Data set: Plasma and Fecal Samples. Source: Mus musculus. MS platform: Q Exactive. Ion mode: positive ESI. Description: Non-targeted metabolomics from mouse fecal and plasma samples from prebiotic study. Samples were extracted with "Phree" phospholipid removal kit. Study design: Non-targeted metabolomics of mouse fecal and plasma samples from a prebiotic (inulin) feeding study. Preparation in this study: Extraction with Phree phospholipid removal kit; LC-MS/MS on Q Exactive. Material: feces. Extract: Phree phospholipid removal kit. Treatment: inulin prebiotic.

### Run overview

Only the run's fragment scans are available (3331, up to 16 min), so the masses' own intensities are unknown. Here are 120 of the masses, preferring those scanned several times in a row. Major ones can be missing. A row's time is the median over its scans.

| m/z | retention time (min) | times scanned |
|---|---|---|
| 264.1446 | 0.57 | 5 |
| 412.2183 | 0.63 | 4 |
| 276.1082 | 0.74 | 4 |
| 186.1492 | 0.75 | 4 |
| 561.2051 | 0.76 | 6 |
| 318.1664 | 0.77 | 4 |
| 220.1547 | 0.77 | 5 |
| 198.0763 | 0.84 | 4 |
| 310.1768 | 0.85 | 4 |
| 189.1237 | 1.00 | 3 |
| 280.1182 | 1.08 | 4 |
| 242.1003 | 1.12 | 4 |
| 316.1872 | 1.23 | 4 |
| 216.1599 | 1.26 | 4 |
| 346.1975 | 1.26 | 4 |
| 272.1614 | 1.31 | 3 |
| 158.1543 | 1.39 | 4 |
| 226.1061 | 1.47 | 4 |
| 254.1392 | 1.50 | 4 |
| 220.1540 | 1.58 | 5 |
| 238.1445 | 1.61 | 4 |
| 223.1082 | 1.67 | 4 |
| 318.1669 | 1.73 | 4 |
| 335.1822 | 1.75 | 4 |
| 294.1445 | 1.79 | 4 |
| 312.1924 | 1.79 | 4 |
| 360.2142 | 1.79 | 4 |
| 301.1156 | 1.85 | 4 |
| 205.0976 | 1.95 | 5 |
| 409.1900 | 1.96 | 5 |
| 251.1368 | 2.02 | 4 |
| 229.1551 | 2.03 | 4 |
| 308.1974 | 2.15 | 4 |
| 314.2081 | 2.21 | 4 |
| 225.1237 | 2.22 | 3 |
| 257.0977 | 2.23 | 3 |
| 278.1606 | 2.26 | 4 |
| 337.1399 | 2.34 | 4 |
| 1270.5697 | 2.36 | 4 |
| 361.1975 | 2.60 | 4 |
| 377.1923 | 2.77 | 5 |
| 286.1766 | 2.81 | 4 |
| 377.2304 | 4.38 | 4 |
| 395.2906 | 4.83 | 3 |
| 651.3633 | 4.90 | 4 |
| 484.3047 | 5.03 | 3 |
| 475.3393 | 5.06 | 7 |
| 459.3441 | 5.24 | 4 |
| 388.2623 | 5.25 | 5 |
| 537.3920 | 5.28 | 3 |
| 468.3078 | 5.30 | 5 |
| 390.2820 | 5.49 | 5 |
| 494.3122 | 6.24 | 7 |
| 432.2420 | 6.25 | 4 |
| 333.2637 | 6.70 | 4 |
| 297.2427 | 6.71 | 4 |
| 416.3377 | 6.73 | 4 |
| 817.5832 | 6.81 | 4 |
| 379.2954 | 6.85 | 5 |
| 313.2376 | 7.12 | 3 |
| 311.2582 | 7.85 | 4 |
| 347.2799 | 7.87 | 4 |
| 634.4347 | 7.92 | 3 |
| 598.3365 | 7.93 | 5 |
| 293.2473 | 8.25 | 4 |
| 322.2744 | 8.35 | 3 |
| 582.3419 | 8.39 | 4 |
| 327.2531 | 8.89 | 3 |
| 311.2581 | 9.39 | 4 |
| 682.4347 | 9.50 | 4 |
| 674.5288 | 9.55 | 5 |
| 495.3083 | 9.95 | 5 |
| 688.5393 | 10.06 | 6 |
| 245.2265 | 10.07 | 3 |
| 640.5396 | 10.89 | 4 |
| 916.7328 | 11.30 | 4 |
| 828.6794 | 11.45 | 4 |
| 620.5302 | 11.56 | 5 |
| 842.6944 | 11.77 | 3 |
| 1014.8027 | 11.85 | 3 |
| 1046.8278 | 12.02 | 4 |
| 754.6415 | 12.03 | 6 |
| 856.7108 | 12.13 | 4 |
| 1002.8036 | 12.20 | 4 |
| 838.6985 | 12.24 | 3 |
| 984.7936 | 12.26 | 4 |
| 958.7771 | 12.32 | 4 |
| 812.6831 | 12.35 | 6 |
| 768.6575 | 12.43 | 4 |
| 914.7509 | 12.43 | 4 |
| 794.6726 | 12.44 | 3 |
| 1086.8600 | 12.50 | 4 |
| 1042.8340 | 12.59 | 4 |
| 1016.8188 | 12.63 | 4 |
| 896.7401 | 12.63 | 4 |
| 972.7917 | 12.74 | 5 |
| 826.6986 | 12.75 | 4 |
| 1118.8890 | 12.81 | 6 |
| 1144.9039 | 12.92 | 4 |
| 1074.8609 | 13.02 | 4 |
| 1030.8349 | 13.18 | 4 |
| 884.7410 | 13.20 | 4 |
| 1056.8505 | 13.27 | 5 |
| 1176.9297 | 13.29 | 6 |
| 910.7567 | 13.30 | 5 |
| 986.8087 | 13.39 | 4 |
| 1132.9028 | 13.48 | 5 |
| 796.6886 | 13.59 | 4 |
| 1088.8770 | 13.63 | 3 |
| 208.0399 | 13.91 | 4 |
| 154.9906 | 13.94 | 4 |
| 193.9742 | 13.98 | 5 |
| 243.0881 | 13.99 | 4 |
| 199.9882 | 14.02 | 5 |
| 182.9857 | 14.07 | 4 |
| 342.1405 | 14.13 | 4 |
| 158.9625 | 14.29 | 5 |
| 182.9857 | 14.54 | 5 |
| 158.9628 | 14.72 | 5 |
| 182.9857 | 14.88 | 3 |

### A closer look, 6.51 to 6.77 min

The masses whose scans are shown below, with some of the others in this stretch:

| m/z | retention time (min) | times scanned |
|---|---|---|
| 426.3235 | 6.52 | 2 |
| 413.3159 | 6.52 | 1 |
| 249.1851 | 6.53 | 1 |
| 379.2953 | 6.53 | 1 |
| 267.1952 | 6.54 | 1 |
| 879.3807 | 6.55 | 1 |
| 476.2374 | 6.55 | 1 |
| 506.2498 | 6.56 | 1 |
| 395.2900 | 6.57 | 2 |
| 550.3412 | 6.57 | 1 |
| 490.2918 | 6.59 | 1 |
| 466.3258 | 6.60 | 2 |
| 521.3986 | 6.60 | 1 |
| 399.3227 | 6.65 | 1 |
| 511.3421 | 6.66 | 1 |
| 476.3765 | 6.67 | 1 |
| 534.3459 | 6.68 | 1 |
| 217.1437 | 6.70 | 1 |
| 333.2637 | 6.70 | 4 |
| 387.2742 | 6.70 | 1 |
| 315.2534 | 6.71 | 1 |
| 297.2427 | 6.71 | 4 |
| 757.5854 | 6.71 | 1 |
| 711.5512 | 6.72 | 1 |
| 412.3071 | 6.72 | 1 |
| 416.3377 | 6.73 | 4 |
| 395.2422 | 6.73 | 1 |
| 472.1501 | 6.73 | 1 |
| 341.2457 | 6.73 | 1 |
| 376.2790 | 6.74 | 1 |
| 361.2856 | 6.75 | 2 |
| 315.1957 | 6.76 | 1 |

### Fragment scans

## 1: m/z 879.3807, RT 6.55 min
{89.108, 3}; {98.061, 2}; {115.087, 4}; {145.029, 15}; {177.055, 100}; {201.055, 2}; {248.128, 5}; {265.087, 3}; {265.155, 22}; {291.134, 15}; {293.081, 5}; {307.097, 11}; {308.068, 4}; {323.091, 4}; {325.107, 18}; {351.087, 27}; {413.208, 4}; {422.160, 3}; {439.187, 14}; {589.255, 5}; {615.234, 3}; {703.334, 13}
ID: C48H55N4O12+; most likely C48H54N4O12 as [M+H]+. No structure assigned.
Annotated peaks:
- 115.087 = C5H11N2O+
- 145.029 = C9H5O2+
- 177.055 = C10H9O3+
- 248.128 = C14H18NO3+
- 265.155 = C14H21N2O3+
- 291.134 = C15H19N2O4+
- 293.081 = C18H13O4+
- 307.097 = C19H15O4+
- 325.107 = C19H17O5+
- 351.087 = C20H15O6+
- 413.208 = C23H29N2O5+
- 439.187 = C24H27N2O6+
- 589.255 = C33H37N2O8+
- 703.334 = C38H47N4O9+ loss of C10H8O3

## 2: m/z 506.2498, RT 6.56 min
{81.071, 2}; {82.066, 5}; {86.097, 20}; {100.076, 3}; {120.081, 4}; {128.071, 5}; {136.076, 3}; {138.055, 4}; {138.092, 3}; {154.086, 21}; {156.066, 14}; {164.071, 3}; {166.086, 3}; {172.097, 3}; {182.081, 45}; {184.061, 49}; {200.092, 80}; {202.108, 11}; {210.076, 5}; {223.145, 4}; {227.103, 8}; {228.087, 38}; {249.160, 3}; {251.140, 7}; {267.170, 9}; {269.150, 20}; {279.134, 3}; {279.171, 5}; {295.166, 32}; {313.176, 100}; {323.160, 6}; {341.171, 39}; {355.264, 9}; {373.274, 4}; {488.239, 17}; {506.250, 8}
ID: Mass differences fit H2O to 488.239. Fragments with one fitting formula: 86.097 C5H12N+. Candidate ion formulas, none certain: C25H36N3O8+, score 0.42. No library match.

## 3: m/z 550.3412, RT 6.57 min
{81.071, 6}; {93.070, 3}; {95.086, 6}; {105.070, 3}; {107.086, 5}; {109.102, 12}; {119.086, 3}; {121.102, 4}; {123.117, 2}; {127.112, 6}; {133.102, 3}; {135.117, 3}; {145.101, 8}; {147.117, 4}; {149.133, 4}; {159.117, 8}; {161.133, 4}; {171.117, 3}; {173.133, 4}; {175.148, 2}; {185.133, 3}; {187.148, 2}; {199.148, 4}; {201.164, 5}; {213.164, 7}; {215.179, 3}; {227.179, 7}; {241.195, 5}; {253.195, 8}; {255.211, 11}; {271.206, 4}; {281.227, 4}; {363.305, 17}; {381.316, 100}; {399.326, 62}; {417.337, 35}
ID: C27H52NO8S+; most likely C27H48O8S as [M+NH4]+. No structure assigned.

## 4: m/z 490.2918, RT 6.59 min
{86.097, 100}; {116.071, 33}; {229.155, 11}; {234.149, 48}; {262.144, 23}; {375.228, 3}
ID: C26H40N3O6+; most likely C26H39N3O6 as [M+H]+. No structure assigned.
Annotated peaks:
- 86.097 = C5H12N+
- 116.071 = C5H10NO2+
- 229.155 = C11H21N2O3+
- 234.149 = C14H20NO2+
- 262.144 = C15H20NO3+

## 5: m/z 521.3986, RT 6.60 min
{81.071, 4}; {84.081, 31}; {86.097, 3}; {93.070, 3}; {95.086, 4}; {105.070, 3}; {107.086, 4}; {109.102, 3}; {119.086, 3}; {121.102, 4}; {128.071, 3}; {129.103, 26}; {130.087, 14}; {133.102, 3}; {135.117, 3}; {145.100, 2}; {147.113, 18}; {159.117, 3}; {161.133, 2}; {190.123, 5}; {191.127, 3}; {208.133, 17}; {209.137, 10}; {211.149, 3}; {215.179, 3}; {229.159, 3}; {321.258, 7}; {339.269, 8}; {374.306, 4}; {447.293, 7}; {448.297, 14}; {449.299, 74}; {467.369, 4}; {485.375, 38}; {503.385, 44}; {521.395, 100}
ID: Ion formula probably C30H53N2O5+. A better scan would help confirm this.
Annotated peaks:
- 81.071 = C6H9+
- 84.081 = C5H10N+
- 95.086 = C7H11+
- 105.070 = C8H9+
- 107.086 = C8H11+
- 109.102 = C8H13+
- 119.086 = C9H11+
- 121.102 = C9H13+
- 128.071 = C6H10NO2+
- 129.103 = C6H13N2O+
- 130.087 = C6H12NO2+
- 135.117 = C10H15+
- 147.113 = C6H15N2O2+
- 159.117 = C12H15+
- 190.123 = C12H16NO+
- 208.133 = C12H18NO2+
- 211.149 = C16H19+
- 229.159 = C16H21O+
- 374.306 = C24H40NO2+ loss of C6H13NO3
- 485.375 = C30H49N2O3+ loss of 2 H2O
- 503.385 = C30H51N2O4+ loss of H2O
- 521.395 = C30H53N2O5+ (precursor)

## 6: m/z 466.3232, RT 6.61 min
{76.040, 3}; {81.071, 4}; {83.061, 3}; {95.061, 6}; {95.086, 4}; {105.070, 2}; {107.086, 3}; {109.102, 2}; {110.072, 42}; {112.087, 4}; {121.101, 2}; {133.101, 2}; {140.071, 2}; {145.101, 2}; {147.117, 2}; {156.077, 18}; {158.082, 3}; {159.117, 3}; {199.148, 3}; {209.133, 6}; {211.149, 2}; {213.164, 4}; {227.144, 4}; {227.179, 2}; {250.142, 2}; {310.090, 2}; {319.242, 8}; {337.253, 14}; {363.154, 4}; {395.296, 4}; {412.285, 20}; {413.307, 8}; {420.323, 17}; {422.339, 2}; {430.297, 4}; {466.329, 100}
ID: Fragments with one fitting formula: 159.117 C12H15+, 156.077 C6H10N3O2+, 147.117 C11H15+, 145.101 C11H13+, 133.101 C10H13+, 109.102 C8H13+, 107.086 C8H11+, 95.086 C7H11+, 95.061 C5H7N2+, 83.061 C4H7N2+, 81.071 C6H9+, 76.040 C2H6NO2+. Formula: undetermined. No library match.

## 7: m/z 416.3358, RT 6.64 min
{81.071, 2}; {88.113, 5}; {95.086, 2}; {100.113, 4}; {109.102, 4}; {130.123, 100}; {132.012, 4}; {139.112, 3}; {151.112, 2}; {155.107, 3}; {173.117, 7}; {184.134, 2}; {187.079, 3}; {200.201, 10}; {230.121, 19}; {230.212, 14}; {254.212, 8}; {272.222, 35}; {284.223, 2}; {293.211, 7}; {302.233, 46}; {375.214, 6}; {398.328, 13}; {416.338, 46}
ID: Candidate ion formulas, none certain: C23H46NO5+, score 0.89. If right, neutral C23H45NO5, [M+H]+. Assuming C23H46NO5+: peaks explained: 398.328 C23H44NO4+, 302.233 C16H32NO4+, 272.222 C15H30NO3+, 254.212 C15H28NO2+, 230.212 C13H28NO2+, 200.201 C12H26NO+, 173.117 C9H17O3+, 130.123 C7H16NO+, 88.113 C5H14N+. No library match.

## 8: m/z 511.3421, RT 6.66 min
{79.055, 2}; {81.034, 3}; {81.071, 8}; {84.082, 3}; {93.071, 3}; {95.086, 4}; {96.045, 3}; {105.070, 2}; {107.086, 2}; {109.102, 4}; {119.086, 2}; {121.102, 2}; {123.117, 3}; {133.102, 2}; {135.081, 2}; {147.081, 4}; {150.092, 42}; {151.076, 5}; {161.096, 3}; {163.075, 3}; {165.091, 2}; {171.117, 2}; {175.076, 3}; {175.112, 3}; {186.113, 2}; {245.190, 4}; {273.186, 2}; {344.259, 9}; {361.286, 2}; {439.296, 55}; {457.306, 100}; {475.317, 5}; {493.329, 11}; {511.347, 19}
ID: C27H47N2O7+; most likely C27H46N2O7 as [M+H]+. No structure assigned.
Annotated peaks:
- 81.071 = C6H9+
- 109.102 = C8H13+
- 150.092 = C9H12NO+
- 151.076 = C9H11O2+
- 344.259 = C22H34NO2+ loss of C5H13NO5
- 439.296 = C27H39N2O3+
- 457.306 = C27H41N2O4+ loss of 3 H2O
- 475.317 = C27H43N2O5+ loss of 2 H2O
- 493.329 = C27H45N2O6+ loss of H2O

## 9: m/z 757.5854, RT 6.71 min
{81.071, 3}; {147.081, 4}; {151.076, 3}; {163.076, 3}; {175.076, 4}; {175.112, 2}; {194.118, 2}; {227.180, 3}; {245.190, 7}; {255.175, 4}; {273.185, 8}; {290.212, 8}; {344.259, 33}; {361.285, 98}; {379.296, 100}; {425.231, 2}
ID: Ion formula probably C44H77N4O6+.
Annotated peaks:
- 175.076 = C11H11O2+
- 245.190 = C17H25O+
- 273.185 = C18H25O2+
- 290.212 = C18H28NO2+
- 344.259 = C22H34NO2+
- 361.285 = C22H37N2O2+
- 379.296 = C22H39N2O3+

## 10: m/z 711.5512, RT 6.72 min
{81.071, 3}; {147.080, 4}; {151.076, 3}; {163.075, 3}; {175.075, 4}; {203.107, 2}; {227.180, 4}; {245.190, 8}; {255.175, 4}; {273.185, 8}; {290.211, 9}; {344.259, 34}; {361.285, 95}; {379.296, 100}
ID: Candidate ion formulas, none certain: C40H75N2O8+, score 0.36. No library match.

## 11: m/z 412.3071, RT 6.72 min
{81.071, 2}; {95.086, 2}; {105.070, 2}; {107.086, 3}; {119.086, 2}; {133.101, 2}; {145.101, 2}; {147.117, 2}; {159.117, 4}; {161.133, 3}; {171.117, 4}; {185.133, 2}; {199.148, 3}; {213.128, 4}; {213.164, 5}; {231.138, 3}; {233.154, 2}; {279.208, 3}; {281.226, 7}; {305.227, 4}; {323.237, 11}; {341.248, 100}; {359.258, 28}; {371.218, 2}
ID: [M+NH4]+ of C23H38O5; best candidate, uncertain: Norcholic acid, CC(CC(=O)O)C1CCC2C3C(O)CC4CC(O)CCC4(C)C3CC(O)C12C.
Structure candidates for C23H38O5 [M+NH4]+, most likely first:
- 0.53 Norcholic acid, CC(CC(=O)O)C1CCC2C3C(O)CC4CC(O)CCC4(C)C3CC(O)C12C
- 0.08 CC(CCC(=O)O)C1CCC2C1C(O)CC1C2C(O)CC2CC(O)CCC21C
- 0.05 CC(CCC(=O)O)C1CCC2C3C(O)CC4CC(O)CCC4C3CC(O)C12C
- 0.04 Noravicholic acid, CC(CC(=O)O)C1C(O)CC2C3C(O)CC4CC(O)CCC4(C)C3CCC21C
- 0.04 CC(CCC(=O)O)C1C(O)CC2C1CCC1C2C(O)CC2CC(O)CCC21C
- 0.26 none of these
Annotated peaks:
- 159.117 = C12H15+
- 213.128 = C15H17O+
- 213.164 = C16H21+
- 281.226 = C21H29+
- 323.237 = C23H31O+
- 341.248 = C23H33O2+
- 359.258 = C23H35O3+ loss of 2 H2O + NH3

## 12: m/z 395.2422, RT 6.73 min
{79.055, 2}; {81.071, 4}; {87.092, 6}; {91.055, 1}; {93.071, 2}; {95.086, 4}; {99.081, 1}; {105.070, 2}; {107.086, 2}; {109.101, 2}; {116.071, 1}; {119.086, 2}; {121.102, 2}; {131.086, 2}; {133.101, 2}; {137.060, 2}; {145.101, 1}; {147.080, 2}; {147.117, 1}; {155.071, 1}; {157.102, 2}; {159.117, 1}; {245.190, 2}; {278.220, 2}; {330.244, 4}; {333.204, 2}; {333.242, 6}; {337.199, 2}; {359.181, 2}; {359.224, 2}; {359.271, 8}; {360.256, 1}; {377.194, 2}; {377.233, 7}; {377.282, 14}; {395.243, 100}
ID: Ion formula probably C20H36NaO6+. A better scan would help confirm this.
Annotated peaks:
- 79.055 = C6H7+
- 81.071 = C6H9+
- 91.055 = C7H7+
- 93.071 = C7H9+
- 95.086 = C7H11+
- 99.081 = C6H11O+
- 105.070 = C8H9+
- 107.086 = C8H11+
- 109.101 = C8H13+
- 119.086 = C9H11+
- 121.102 = C9H13+
- 131.086 = C10H11+
- 133.101 = C10H13+
- 137.060 = C8H9O2+
- 145.101 = C11H13+
- 147.080 = C10H11O+
- 147.117 = C11H15+
- 155.071 = C8H11O3+
- 157.102 = C12H13+
- 159.117 = C12H15+
- 245.190 = C17H25O+
- 333.204 = C18H30NaO4+ loss of C2H6O2
- 333.242 = C19H34NaO3+ loss of CH2O3
- 337.199 = C17H30NaO5+ loss of C3H6O
- 377.233 = C20H34NaO5+ loss of H2O
- 395.243 = C20H36NaO6+ (precursor)

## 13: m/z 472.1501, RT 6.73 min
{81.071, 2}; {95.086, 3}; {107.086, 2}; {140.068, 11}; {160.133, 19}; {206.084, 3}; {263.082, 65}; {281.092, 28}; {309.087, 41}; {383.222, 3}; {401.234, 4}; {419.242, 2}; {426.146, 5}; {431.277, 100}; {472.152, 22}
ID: C26H22N3O6+; most likely C26H21N3O6 as [M+H]+. No structure assigned.
Structure candidates for C26H21N3O6 [M+H]+, most likely first:
- 0.19 O=C(NC(Cc1ccc(O)cc1)C(=O)O)c1cc2c([nH]c3ccccc32)c(-c2ccc(CO)o2)n1 (in silico)
- 0.81 none of these
Annotated peaks:
- 263.082 = C16H11N2O2+
- 281.092 = C16H13N2O3+ loss of C10H9NO3
- 309.087 = C17H13N2O4+ loss of C9H9NO2
- 426.146 = C25H20N3O4+ loss of CH2O2
- 472.152 = C26H22N3O6+ (precursor)

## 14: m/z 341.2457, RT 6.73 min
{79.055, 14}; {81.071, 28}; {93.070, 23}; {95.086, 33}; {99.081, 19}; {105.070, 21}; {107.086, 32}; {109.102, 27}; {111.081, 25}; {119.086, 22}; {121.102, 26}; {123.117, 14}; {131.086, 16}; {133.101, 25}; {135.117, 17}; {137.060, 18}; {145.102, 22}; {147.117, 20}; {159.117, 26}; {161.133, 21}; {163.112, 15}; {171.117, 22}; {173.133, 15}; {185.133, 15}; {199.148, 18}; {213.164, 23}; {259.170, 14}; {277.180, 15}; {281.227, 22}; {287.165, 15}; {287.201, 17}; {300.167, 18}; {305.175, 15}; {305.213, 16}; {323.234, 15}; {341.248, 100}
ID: C23H33O2+; most likely C23H36O4 as [M+H-2H2O]+. No structure assigned. A better scan would help confirm this.
Annotated peaks:
- 79.055 = C6H7+
- 81.071 = C6H9+
- 93.070 = C7H9+
- 95.086 = C7H11+
- 99.081 = C6H11O+
- 105.070 = C8H9+
- 107.086 = C8H11+
- 109.102 = C8H13+
- 111.081 = C7H11O+
- 119.086 = C9H11+
- 121.102 = C9H13+
- 123.117 = C9H15+
- 131.086 = C10H11+
- 133.101 = C10H13+
- 135.117 = C10H15+
- 137.060 = C8H9O2+
- 145.102 = C11H13+ loss of C12H20O2
- 147.117 = C11H15+ loss of C12H18O2
- 159.117 = C12H15+ loss of C11H18O2
- 161.133 = C12H17+ loss of C11H16O2
- 163.112 = C11H15O+ loss of C12H18O
- 171.117 = C13H15+ loss of C10H18O2
- 173.133 = C13H17+ loss of C10H16O2
- 185.133 = C14H17+ loss of C9H16O2
- 199.148 = C15H19+ loss of C8H14O2
- 213.164 = C16H21+ loss of C7H12O2
- 259.170 = C17H23O2+ loss of C6H10
- 281.227 = C21H29+ loss of C2H4O2
- 287.201 = C19H27O2+ loss of C4H6
- 341.248 = C23H33O2+ (precursor)

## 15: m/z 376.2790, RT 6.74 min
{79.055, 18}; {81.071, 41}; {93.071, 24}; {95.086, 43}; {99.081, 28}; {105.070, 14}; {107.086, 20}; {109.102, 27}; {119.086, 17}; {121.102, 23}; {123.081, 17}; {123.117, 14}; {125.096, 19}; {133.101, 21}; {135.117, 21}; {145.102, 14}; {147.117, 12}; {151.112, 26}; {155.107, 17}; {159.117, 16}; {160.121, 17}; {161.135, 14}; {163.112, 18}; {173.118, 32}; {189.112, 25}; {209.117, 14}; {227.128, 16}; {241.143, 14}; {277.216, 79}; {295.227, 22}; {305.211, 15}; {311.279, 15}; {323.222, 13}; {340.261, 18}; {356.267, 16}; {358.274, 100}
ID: Fragments with one fitting formula: 159.117 C12H15+, 147.117 C11H15+, 145.102 C11H13+, 135.117 C10H15+, 133.101 C10H13+, 125.096 C8H13O+, 123.117 C9H15+, 123.081 C8H11O+, 121.102 C9H13+, 119.086 C9H11+, 109.102 C8H13+, 107.086 C8H11+, 105.070 C8H9+, 99.081 C6H11O+, 95.086 C7H11+, 93.071 C7H9+, 81.071 C6H9+, 79.055 C6H7+. Formula: undetermined. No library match.

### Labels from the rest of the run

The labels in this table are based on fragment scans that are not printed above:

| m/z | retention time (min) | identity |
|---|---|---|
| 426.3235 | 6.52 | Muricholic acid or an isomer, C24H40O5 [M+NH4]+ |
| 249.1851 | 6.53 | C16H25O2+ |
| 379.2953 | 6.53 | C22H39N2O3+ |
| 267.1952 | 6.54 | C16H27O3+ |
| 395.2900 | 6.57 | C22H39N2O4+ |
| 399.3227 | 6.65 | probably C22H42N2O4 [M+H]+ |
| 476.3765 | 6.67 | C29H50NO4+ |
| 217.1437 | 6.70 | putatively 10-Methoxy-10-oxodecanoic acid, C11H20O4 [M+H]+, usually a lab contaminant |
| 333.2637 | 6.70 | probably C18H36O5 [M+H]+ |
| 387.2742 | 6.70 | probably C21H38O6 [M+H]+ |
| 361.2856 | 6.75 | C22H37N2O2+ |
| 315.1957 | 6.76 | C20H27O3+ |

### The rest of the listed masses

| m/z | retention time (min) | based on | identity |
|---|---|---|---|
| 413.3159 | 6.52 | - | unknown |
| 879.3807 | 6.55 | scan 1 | probably C48H54N4O12 [M+H]+ |
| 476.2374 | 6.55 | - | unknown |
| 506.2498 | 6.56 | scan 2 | unknown |
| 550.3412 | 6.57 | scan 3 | probably C27H48O8S [M+NH4]+ |
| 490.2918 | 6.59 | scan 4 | probably C26H39N3O6 [M+H]+ |
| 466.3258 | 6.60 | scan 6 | unknown |
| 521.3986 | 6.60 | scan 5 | tentatively C30H53N2O5+ |
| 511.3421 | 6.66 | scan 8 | probably C27H46N2O7 [M+H]+ |
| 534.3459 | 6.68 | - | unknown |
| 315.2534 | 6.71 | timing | probably [M+H-H2O]+ of the molecule that gives 333.2637 (C18H36O5) |
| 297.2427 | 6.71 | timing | probably [M+H-2H2O]+ of the molecule that gives 333.2637 (C18H36O5) |
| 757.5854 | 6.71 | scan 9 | tentatively C44H77N4O6+ |
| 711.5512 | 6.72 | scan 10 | unknown |
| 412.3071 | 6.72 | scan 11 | tentatively Norcholic acid, C23H38O5 [M+NH4]+ |
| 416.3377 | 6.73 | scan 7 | unknown |
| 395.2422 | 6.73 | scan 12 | tentatively C20H36NaO6+ |
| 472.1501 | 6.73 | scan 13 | probably C26H21N3O6 [M+H]+ |
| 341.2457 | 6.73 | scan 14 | probably C23H36O4 [M+H-2H2O]+ |
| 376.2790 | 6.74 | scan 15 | unknown |

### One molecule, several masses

- At 6.70 min, 3 masses probably come from one molecule, C18H36O5: 333.2637 [M+H]+, 315.2534 [M+H-H2O]+ and 297.2427 [M+H-2H2O]+.